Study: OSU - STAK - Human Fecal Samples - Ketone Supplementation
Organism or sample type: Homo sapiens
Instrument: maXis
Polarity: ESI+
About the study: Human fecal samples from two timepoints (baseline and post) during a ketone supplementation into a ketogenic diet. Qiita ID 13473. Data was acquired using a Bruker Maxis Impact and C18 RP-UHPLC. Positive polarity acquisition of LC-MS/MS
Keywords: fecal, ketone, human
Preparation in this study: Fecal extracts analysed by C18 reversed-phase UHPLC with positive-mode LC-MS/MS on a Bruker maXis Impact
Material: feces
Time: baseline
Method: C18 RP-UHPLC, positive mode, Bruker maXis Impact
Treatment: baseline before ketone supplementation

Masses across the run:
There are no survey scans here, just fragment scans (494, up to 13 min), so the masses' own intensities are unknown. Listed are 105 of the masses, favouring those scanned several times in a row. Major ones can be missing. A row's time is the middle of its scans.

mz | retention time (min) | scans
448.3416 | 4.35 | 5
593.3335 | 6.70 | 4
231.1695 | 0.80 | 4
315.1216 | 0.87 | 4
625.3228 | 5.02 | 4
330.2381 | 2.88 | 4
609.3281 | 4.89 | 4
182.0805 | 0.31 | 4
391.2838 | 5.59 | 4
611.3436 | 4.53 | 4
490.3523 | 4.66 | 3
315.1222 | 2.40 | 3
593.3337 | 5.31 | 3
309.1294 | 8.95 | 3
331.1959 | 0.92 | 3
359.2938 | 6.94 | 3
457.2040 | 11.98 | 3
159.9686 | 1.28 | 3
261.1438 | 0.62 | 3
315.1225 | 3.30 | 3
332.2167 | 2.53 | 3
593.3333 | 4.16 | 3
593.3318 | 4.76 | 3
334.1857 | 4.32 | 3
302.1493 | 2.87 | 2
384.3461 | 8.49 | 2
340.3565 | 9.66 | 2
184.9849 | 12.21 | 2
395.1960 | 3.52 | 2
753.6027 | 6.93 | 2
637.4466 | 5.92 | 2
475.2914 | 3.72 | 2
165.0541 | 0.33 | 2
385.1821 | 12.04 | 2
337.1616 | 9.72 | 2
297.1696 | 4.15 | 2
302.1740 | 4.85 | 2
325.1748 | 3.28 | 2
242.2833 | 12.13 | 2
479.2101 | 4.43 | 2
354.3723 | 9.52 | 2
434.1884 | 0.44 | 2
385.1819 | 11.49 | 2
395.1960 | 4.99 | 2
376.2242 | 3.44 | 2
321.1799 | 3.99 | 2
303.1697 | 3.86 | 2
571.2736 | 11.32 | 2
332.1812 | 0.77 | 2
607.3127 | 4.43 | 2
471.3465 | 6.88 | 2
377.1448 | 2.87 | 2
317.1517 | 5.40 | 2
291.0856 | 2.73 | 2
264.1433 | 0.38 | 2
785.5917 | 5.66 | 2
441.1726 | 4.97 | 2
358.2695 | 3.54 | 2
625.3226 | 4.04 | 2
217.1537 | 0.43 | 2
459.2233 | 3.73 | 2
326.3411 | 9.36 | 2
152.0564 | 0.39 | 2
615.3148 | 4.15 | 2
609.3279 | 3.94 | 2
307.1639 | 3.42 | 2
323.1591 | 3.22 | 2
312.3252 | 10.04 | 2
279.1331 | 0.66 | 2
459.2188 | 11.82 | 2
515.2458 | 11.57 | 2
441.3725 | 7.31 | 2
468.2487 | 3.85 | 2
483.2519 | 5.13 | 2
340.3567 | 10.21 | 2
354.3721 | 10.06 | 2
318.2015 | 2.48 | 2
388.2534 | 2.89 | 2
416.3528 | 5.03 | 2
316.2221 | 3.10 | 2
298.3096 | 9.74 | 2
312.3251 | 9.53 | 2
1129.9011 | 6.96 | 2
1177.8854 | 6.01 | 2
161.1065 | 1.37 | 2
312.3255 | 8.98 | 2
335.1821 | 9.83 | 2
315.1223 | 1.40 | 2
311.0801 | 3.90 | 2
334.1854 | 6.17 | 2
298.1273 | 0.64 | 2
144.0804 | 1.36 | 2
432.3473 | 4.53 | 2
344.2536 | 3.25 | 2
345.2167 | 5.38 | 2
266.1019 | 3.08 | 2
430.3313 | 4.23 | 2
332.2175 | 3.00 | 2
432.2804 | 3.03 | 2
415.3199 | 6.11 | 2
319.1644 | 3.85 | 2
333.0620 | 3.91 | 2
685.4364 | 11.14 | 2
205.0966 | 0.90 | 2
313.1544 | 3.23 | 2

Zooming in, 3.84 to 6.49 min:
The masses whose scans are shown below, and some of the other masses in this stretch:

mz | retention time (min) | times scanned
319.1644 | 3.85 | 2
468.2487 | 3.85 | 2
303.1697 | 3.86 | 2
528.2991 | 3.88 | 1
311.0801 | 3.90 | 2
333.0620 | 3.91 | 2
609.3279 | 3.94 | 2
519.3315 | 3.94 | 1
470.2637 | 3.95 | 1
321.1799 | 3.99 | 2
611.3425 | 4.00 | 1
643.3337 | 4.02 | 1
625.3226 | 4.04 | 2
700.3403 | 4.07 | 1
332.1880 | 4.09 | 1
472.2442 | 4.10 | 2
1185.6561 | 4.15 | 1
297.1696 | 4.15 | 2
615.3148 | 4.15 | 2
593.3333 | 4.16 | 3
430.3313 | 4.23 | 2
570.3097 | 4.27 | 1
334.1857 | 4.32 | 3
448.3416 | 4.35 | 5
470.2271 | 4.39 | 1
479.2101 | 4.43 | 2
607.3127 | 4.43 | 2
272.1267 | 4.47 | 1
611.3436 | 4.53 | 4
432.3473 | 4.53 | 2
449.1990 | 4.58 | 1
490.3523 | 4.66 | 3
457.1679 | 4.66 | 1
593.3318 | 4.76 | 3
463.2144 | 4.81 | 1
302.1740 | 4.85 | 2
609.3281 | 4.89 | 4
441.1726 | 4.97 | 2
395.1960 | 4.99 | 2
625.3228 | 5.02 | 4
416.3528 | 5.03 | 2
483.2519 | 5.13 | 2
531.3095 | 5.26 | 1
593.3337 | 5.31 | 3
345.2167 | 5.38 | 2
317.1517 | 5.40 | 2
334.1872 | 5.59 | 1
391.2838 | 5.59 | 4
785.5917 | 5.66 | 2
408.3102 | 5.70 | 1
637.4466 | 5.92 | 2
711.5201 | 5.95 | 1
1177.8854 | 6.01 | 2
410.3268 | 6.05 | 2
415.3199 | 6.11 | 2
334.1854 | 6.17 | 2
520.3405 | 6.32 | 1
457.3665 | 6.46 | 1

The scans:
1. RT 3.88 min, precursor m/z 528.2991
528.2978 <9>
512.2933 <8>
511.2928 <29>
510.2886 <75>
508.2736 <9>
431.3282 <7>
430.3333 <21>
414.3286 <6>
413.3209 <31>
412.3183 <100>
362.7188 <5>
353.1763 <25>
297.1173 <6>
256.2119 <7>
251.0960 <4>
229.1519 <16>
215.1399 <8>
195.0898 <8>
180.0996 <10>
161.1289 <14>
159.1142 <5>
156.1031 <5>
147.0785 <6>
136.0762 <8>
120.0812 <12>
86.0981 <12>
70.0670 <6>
Likely formula C27H45NO7S ([M+H]+, ion C27H46NO7S+). Estimated probability 0.92. Class: Steroids and steroid derivatives.
Peaks:
- 528.2978 = C27H46NO7S+ precursor
- 510.2886 = C27H44NO6S+ (loss of H2O)
- 353.1763 = C19H29O4S+
- 136.0762 = C8H10NO+
- 120.0812 = C8H10N+

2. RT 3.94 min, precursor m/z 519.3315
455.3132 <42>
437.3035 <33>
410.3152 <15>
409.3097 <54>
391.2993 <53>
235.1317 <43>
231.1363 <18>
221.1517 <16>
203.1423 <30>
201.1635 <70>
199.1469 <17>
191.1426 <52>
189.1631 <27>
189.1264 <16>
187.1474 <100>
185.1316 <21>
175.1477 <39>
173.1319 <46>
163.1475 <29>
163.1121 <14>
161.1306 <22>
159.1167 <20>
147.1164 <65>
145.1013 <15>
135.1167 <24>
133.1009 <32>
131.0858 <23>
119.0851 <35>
Likely CC1(C)CCC2(C(=O)O)CCC3(C)C(=CCC4C5(C)CC(O)C(O)C(C)(C(=O)O)C5CCC43C)C2C1O or a close isomer (C30H46O7, [M+H]+). Estimated probability 0.71. Class: Prenol lipids.
Peaks:
- 455.3132 = C29H43O4+ (loss of CH2O2 + H2O)
- 437.3035 = C29H41O3+
- 409.3097 = C28H41O2+
- 391.2993 = C28H39O+
- 235.1317 = C14H19O3+
- 203.1423 = C14H19O+
- 201.1635 = C15H21+
- 199.1469 = C15H19+
- 191.1426 = C13H19O+
- 189.1631 = C14H21+
- 189.1264 = C13H17O+
- 187.1474 = C14H19+
- 185.1316 = C14H17+
- 175.1477 = C13H19+
- 173.1319 = C13H17+
- 163.1475 = C12H19+
- 163.1121 = C11H15O+
- 159.1167 = C12H15+
- 147.1164 = C11H15+
- 145.1013 = C11H13+
- 135.1167 = C10H15+
- 133.1009 = C10H13+
- 131.0858 = C10H11+
- 119.0851 = C9H11+

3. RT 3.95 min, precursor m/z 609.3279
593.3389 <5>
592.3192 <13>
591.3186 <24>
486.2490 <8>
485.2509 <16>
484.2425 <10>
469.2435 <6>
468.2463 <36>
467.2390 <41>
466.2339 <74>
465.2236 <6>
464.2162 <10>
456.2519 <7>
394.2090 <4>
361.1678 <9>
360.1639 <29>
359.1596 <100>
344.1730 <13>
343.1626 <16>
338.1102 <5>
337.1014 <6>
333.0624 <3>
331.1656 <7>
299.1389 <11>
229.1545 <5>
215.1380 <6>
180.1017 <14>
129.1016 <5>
Likely formula C33H44N4O7 ([M+H]+, ion C33H45N4O7+). Estimated probability 0.97. Class: Tetrapyrroles and derivatives.
Peaks:
- 591.3186 = C33H43N4O6+ (loss of H2O)
- 486.2490 = C27H36NO7+
- 484.2425 = C26H34N3O6+
- 467.2390 = C26H33N3O5+•
- 464.2162 = C26H30N3O5+
- 456.2519 = C30H34NO3+
- 359.1596 = C19H23N2O5+
- 344.1730 = C19H24N2O4+•
- 343.1626 = C16H25NO7+•
- 337.1014 = C15H17N2O7+
- 331.1656 = C18H23N2O4+
- 299.1389 = C17H19N2O3+
- 229.1545 = C11H21N2O3+
- 215.1380 = C10H19N2O3+
- 180.1017 = C10H14NO2+
- 129.1016 = C6H13N2O+

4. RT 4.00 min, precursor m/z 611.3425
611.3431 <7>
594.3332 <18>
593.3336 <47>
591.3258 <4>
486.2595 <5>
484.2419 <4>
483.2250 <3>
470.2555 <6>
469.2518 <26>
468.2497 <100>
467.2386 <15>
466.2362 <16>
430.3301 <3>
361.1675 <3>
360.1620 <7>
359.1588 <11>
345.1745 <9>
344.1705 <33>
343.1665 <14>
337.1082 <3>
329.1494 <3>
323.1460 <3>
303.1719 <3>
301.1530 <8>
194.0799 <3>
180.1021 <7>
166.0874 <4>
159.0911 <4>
Likely formula C33H46N4O7 ([M+H]+, ion C33H47N4O7+). Estimated probability 0.96. Class: Tetrapyrroles and derivatives.
Structure candidates for C33H46N4O7 [M+H]+, most likely first:
- 6% CCC1C(C=C2NC(Cc3[nH]c(CC4NC(=O)C(C(C)O)=C4C)c(C)c3CCC(=O)O)=C(CCC(=O)O)C2C)NC(=O)C1C
- 6% CC=C1C(O)NC(Cc2[nH]c(C=c3[nH]c(=C(O)C4NC(=O)C(C)C4CC)c(C)c3CCC(=O)O)c(CCC(=O)O)c2C)C1C
- 88% not listed
Peaks:
- 593.3336 = C33H45N4O6+ (loss of H2O)
- 486.2595 = C26H36N3O6+
- 466.2362 = C31H32NO3+
- 359.1588 = C19H23N2O5+
- 344.1705 = C16H26NO7+
- 343.1665 = C22H21N3O+•
- 301.1530 = C17H21N2O3+
- 180.1021 = C10H14NO2+
- 159.0911 = C10H11N2+

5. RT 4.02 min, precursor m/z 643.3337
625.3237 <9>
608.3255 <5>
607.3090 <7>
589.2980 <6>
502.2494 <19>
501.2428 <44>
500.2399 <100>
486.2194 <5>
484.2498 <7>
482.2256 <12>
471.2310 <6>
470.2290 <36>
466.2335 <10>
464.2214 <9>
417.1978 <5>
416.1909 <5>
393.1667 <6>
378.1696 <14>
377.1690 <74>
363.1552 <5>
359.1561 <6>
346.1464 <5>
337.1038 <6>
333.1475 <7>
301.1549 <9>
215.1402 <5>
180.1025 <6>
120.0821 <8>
Best formula C31H43FN8O6 as [M+H]+; not identified further.
Peaks:
- 625.3237 = C31H42FN8O5+ (loss of H2O)
- 500.2399 = C24H31FN7O4+
- 215.1402 = C8H16FN6+
- 120.0821 = C5H11FNO+

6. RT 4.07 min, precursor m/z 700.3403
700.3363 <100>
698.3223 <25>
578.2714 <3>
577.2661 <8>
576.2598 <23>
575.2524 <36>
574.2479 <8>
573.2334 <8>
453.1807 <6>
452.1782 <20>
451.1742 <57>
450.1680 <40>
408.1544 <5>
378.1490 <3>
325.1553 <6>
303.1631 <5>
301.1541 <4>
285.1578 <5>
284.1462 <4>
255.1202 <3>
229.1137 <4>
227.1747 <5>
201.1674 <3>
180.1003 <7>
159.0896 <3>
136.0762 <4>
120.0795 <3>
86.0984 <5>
Best formula C38H43F2N7O4 as [M+H]+; not identified further.
Peaks:
- 700.3363 = C38H44F2N7O4+ precursor
- 576.2598 = C34H34N5O4+
- 575.2524 = C34H33N5O4+•
- 227.1747 = C12H23N2O2+

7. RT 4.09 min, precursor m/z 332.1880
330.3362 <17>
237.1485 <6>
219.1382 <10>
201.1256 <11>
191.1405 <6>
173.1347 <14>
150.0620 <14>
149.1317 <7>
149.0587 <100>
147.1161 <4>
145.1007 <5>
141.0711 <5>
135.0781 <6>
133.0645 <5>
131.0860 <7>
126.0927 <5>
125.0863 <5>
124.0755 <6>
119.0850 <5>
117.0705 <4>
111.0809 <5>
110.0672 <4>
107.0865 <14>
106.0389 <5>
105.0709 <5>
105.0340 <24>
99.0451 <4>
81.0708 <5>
Fragments with one fitting formula: 149.1317 C11H17+, 145.1007 C11H13+, 124.0755 C7H10NO+.

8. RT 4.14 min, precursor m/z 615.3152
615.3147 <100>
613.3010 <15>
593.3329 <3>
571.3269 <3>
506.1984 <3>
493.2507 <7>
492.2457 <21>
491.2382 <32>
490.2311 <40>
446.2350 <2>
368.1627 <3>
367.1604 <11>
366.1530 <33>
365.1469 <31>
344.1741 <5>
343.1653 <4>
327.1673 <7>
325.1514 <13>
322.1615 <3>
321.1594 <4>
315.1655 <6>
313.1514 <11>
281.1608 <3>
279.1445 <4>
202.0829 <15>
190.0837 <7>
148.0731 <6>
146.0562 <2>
[M+Na]+ of C33H44N4O6; best candidate, uncertain: Urobilinogen, CCC1=C(C)C(Cc2[nH]c(Cc3[nH]c(CC4NC(=O)C(C)=C4CC)c(C)c3CCC(=O)O)c(CCC(=O)O)c2C)NC1=O. Estimated probability 0.61. Class: Tetrapyrroles and derivatives.
Structure candidates for C33H44N4O6 [M+Na]+, most likely first:
- 61% Urobilinogen, CCC1=C(C)C(Cc2[nH]c(Cc3[nH]c(CC4NC(=O)C(C)=C4CC)c(C)c3CCC(=O)O)c(CCC(=O)O)c2C)NC1=O
- 5% CCC1=C(C)C(Cc2[nH]c(Cc3[nH]c(CC4NC(=O)C(CC)=C4C)c(C)c3CCC(=O)O)c(CCC(=O)O)c2C)NC1=O
- 34% not listed
Peaks:
- 615.3147 = C33H44N4NaO6+ precursor
- 492.2457 = C26H35N3NaO5+
- 367.1604 = C16H23N4O6+
- 365.1469 = C19H22N2NaO4+
- 327.1673 = C17H24N2NaO3+
- 325.1514 = C17H22N2NaO3+
- 322.1615 = C15H25NNaO5+
- 321.1594 = C20H21N2O2+
- 315.1655 = C13H23N4O5+
- 313.1514 = C16H22N2NaO3+
- 279.1445 = C13H19N4O3+
- 202.0829 = C10H13NNaO2+
- 190.0837 = C9H13NNaO2+
- 148.0731 = C7H11NNaO+
- 146.0562 = C4H8N3O3+

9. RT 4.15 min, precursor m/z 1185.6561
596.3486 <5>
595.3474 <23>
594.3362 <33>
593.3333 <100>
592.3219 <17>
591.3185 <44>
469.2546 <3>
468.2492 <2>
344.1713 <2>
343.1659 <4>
Appears at about the same time as scan 8, and the two masses fit one molecule, C33H44N4O6, as [M+Na]+ there and [2M+H]+ here. The ion is then C66H89N8O12+.

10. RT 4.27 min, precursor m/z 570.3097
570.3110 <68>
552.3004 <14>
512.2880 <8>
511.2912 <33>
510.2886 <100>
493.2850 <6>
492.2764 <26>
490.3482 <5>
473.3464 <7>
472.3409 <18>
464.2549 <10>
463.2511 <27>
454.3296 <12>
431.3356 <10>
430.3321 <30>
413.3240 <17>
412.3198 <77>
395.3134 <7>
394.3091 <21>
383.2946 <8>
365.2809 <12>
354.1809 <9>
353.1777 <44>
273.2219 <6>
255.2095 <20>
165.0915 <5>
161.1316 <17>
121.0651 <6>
Likely formula C29H47NO8S ([M+H]+, ion C29H48NO8S+). Estimated probability 0.90.
Peaks:
- 570.3110 = C29H48NO8S+ precursor
- 510.2886 = C27H44NO6S+ (loss of C2H4O2)
- 492.2764 = C27H42NO5S+ (loss of C2H6O3)
- 472.3409 = C29H46NO4+ (loss of H2O4S)
- 463.2511 = C26H39O5S+
- 454.3296 = C26H46O6+•
- 430.3321 = C27H44NO3+
- 412.3198 = C27H42NO2+
- 394.3091 = C27H40NO+
- 383.2946 = C26H39O2+
- 353.1777 = C19H29O4S+
- 255.2095 = C19H27+
- 165.0915 = C10H13O2+
- 161.1316 = C12H17+
- 121.0651 = C8H9O+

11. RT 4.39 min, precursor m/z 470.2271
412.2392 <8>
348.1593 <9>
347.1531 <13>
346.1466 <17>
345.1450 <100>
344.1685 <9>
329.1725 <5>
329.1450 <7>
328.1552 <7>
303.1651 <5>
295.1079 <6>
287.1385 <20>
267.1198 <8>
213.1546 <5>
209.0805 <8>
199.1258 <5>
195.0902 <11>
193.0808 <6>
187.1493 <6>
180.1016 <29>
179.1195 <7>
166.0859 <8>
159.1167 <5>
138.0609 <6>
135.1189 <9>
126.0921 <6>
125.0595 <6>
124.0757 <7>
Fragments with one fitting formula: 159.1167 C12H15+, 125.0595 C7H9O2+, 124.0757 C7H10NO+.

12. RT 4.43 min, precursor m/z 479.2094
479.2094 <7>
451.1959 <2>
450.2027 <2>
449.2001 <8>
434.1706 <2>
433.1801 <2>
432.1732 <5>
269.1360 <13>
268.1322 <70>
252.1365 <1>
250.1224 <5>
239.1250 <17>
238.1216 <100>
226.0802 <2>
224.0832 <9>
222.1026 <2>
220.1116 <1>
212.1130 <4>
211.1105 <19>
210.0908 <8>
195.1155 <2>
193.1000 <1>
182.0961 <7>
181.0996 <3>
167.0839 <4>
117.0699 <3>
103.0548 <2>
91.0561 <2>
Likely formula C28H31ClN2O3 ([M+H]+, ion C28H32ClN2O3+). Estimated probability 0.99. Class: Benzene and substituted derivatives.
Peaks:
- 479.2094 = C28H32ClN2O3+ precursor
- 432.1732 = C27H27ClNO2+ (loss of CH5NO)
- 268.1322 = C17H18NO2+
- 250.1224 = C17H16NO+
- 238.1216 = C16H16NO+
- 224.0832 = C12H15ClNO+
- 211.1105 = C15H15O+
- 210.0908 = C14H12NO+
- 182.0961 = C13H12N+

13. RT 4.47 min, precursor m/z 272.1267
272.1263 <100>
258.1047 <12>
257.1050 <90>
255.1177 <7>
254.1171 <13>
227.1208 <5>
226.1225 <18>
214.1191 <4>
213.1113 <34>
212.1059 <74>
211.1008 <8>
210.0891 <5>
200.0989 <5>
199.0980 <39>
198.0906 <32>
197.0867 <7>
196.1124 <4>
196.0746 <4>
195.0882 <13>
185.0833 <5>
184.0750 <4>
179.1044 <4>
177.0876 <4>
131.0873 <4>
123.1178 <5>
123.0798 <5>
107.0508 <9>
Likely formula C16H17NO3 ([M+H]+, ion C16H18NO3+). Estimated probability 0.96.
Peaks:
- 272.1263 = C16H18NO3+ precursor
- 257.1050 = C15H15NO3+•
- 254.1171 = C16H16NO2+ (loss of H2O)
- 226.1225 = C15H16NO+ (loss of CH2O2)
- 212.1059 = C14H14NO+ (loss of C2H4O2)
- 199.0980 = C13H13NO+•
- 198.0906 = C13H12NO+ (loss of C3H6O2)
- 196.1124 = C14H14N+ (loss of C2H4O3)
- 196.0746 = C13H10NO+ (loss of C3H8O2)
- 195.0882 = C10H13NO3+•
- 184.0750 = C12H10NO+ (loss of C4H8O2)
- 123.0798 = C8H11O+

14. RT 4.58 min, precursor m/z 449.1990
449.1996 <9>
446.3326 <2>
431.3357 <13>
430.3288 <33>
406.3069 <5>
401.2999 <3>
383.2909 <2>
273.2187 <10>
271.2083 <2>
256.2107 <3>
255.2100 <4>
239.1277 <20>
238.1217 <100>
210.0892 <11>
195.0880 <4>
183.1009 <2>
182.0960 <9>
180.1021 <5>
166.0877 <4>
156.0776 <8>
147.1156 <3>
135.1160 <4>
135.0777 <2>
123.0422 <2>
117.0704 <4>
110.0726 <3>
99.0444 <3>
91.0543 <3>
Likely NC(=O)C(CCN1CCC(O)(c2ccc(Cl)cc2)CC1)(c1ccccc1)c1ccccc1 (C27H29ClN2O2, [M+H]+). Estimated probability 0.71. Class: Benzene and substituted derivatives. A better scan would help confirm this.
Structure candidates for C27H29ClN2O2 [M+H]+, most likely first:
- 71% NC(=O)C(CCN1CCC(O)(c2ccc(Cl)cc2)CC1)(c1ccccc1)c1ccccc1
- 29% not listed
Peaks:
- 449.1996 = C27H30ClN2O2+ precursor
- 255.2100 = C19H27+
- 238.1217 = C16H16NO+ (*CCC(C(N)=O)(c1ccccc1)c1ccccc1)
- 182.0960 = C13H12N+
- 180.1021 = C10H14NO2+
- 117.0704 = C9H9+

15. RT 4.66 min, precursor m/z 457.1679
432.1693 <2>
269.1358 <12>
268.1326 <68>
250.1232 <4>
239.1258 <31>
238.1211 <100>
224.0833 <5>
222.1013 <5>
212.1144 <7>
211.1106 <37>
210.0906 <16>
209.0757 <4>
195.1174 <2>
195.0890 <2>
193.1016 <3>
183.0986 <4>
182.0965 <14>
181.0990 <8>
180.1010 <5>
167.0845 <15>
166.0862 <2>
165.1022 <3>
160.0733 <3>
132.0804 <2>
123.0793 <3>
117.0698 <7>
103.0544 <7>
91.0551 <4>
Fragments with one fitting formula: 117.0698 C9H9+, 103.0544 C8H7+.

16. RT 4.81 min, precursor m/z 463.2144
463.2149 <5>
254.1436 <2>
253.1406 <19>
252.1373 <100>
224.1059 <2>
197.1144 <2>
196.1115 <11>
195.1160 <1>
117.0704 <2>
C28H31ClN2O2, seen as [M+H]+; assigned to desmethyl loperamide, CNC(=O)C(CCN1CCC(O)(c2ccc(Cl)cc2)CC1)(c1ccccc1)c1ccccc1. Estimated probability 0.99. Class: Benzene and substituted derivatives.
Structure candidates for C28H31ClN2O2 [M+H]+, most likely first:
- 99% desmethyl loperamide, CNC(=O)C(CCN1CCC(O)(c2ccc(Cl)cc2)CC1)(c1ccccc1)c1ccccc1
- 1% not listed
Peaks:
- 463.2149 = C28H32ClN2O2+ precursor
- 252.1373 = C17H18NO+ (*CCC(C(=O)NC)(c1ccccc1)c1ccccc1)
- 196.1115 = C14H14N+

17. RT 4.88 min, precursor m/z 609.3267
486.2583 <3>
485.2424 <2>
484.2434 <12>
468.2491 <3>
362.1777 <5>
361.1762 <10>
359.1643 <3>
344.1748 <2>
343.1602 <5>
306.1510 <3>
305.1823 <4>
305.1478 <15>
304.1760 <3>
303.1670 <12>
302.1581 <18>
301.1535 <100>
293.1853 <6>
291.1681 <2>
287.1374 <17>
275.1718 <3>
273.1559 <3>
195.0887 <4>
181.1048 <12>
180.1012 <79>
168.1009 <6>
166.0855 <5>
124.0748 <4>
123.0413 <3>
Likely formula C33H44N4O7 ([M+H]+, ion C33H45N4O7+). Estimated probability 0.94. Class: Tetrapyrroles and derivatives.
Structure candidates for C33H44N4O7 [M+H]+, most likely first:
- 12% C=CC1=C(C)C(Cc2[nH]c(Cc3[nH]c(CC4NC(=O)C(C)C4CCO)c(C)c3CCC(=O)O)c(CCC(=O)O)c2C)NC1=O
- 88% not listed
Peaks:
- 484.2434 = C26H34N3O6+
- 361.1762 = C19H25N2O5+
- 343.1602 = C14H23N4O6+
- 305.1823 = C12H25N4O5+
- 305.1478 = C16H21N2O4+
- 301.1535 = C17H21N2O3+
- 293.1853 = C16H25N2O3+
- 287.1374 = C16H19N2O3+
- 180.1012 = C10H14NO2+
- 168.1009 = C9H14NO2+
- 166.0855 = C9H12NO2+

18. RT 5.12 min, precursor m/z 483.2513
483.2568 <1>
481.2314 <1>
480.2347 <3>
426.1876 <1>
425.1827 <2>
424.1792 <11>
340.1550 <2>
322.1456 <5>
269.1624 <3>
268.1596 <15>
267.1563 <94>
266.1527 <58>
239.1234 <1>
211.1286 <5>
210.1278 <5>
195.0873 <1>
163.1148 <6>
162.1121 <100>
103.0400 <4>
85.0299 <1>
Neutral losses: C3H9N to 424.1792. Fragments with one fitting formula: 162.1121 C7H16NO3+.

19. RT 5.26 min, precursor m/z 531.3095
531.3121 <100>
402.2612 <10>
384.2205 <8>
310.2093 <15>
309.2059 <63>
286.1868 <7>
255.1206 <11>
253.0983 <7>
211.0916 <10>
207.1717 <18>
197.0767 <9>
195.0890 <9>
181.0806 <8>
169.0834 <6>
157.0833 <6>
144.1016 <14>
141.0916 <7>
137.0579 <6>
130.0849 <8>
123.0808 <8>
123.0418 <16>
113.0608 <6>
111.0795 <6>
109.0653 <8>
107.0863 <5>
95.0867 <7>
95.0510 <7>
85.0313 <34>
Fragments with one fitting formula: 144.1016 C7H14NO2+, 123.0808 C8H11O+.

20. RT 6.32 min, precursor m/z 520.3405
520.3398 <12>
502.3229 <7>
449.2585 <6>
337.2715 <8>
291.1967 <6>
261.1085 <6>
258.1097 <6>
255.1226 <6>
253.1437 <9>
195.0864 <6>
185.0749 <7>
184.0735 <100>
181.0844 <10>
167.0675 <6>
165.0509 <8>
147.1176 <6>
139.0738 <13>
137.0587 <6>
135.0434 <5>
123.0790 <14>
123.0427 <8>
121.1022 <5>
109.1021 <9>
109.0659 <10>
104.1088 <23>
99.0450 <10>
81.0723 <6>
Tentative composition C26H51NO7P+. A better scan would help confirm this. Estimated probability 0.61.
Peaks:
- 520.3398 = C26H51NO7P+ precursor
- 261.1085 = C8H22O7P+
- 258.1097 = C8H21NO6P+
- 253.1437 = C14H21O4+
- 184.0735 = C5H15NO4P+
- 137.0587 = C8H9O2+
- 135.0434 = C8H7O2+

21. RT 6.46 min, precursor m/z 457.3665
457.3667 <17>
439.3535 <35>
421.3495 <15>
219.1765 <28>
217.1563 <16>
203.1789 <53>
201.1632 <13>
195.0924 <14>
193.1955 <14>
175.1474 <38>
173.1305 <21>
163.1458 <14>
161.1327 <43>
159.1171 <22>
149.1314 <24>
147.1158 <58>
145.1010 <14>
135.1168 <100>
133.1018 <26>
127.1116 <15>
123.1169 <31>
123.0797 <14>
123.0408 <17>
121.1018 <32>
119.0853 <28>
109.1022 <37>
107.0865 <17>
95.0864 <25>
Likely formula C30H48O3 ([M+H]+, ion C30H49O3+). Estimated probability 0.73.
Peaks:
- 457.3667 = C30H49O3+ precursor
- 203.1789 = C15H23+
- 201.1632 = C15H21+
- 193.1955 = C14H25+
- 175.1474 = C13H19+
- 161.1327 = C12H17+
- 159.1171 = C12H15+
- 149.1314 = C11H17+
- 147.1158 = C11H15+
- 145.1010 = C11H13+
- 135.1168 = C10H15+
- 133.1018 = C10H13+
- 127.1116 = C8H15O+
- 123.1169 = C9H15+
- 123.0797 = C8H11O+
- 121.1018 = C9H13+
- 119.0853 = C9H11+

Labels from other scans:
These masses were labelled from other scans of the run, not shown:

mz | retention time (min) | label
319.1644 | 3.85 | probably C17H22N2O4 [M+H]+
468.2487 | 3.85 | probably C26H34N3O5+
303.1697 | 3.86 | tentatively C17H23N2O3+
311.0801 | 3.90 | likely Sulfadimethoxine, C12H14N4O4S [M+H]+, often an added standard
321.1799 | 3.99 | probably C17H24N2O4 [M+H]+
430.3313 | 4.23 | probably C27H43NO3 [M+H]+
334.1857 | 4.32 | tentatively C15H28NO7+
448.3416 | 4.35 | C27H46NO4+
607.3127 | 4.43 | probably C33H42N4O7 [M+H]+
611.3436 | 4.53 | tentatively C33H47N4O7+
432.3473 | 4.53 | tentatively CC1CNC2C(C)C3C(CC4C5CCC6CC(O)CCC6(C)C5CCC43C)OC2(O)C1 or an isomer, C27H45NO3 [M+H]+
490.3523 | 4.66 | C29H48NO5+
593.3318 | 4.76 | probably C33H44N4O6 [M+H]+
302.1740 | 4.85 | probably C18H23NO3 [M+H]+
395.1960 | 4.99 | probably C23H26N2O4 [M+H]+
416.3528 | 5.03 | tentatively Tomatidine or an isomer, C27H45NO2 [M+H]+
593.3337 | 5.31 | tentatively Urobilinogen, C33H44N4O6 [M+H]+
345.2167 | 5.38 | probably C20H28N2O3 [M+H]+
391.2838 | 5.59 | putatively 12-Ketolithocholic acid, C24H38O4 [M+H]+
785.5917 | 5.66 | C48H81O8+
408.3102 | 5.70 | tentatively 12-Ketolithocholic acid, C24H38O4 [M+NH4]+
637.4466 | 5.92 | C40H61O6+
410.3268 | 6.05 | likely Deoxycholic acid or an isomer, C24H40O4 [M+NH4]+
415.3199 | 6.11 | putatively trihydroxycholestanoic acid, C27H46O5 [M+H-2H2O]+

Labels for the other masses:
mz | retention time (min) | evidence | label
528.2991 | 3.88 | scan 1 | probably C27H45NO7S [M+H]+
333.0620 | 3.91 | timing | probably [M+Na]+ of the molecule that gives 311.0801 (likely Sulfadimethoxine), often an added standard
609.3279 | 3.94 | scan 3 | probably C33H44N4O7 [M+H]+
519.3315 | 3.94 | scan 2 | likely CC1(C)CCC2(C(=O)O)CCC3(C)C(=CCC4C5(C)CC(O)C(O)C(C)(C(=O)O)C5CCC43C)C2C1O or an isomer, C30H46O7 [M+H]+
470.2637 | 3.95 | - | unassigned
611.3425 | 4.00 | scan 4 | probably C33H46N4O7 [M+H]+
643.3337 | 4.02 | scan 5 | probably C31H43FN8O6 [M+H]+
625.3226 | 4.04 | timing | probably [M+H-H2O]+ of the molecule that gives 643.3337 (C31H43FN8O6)
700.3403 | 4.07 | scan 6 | probably C38H43F2N7O4 [M+H]+
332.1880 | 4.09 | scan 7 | unassigned
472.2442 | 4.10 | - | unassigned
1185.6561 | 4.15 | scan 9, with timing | probably [2M+H]+ of the molecule that gives 615.3148 (tentatively Urobilinogen)
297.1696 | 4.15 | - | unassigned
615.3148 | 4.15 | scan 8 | tentatively Urobilinogen, C33H44N4O6 [M+Na]+
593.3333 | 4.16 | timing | probably [M+H]+ of the molecule that gives 615.3148 (tentatively Urobilinogen)
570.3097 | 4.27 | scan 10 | probably C29H47NO8S [M+H]+
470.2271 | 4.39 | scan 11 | unassigned
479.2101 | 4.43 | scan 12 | probably C28H31ClN2O3 [M+H]+
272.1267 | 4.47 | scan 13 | probably C16H17NO3 [M+H]+
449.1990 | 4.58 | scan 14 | likely NC(=O)C(CCN1CCC(O)(c2ccc(Cl)cc2)CC1)(c1ccccc1)c1ccccc1, C27H29ClN2O2 [M+H]+
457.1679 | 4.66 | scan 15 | unassigned
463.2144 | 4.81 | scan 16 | desmethyl loperamide, C28H31ClN2O2 [M+H]+
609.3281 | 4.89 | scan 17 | probably C33H44N4O7 [M+H]+
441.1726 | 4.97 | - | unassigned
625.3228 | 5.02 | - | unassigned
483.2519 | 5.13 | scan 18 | unassigned
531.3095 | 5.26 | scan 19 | unassigned
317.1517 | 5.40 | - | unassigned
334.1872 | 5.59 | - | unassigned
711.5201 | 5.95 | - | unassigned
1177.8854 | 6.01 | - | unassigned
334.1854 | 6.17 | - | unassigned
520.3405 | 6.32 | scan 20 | tentatively C26H51NO7P+
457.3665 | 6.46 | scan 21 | probably C30H48O3 [M+H]+

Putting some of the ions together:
- At 3.90 min, 2 masses probably come from one molecule, likely Sulfadimethoxine (C12H14N4O4S), often an added standard: 311.0801 [M+H]+ and 333.0620 [M+Na]+.
- At 4.02 min, 2 masses probably come from one molecule, C31H43FN8O6: 643.3337 [M+H]+ and 625.3226 [M+H-H2O]+.
- At 4.15 min, 3 masses probably come from one molecule, tentatively Urobilinogen (C33H44N4O6): 615.3148 [M+Na]+, 593.3333 [M+H]+ and 1185.6561 [2M+H]+.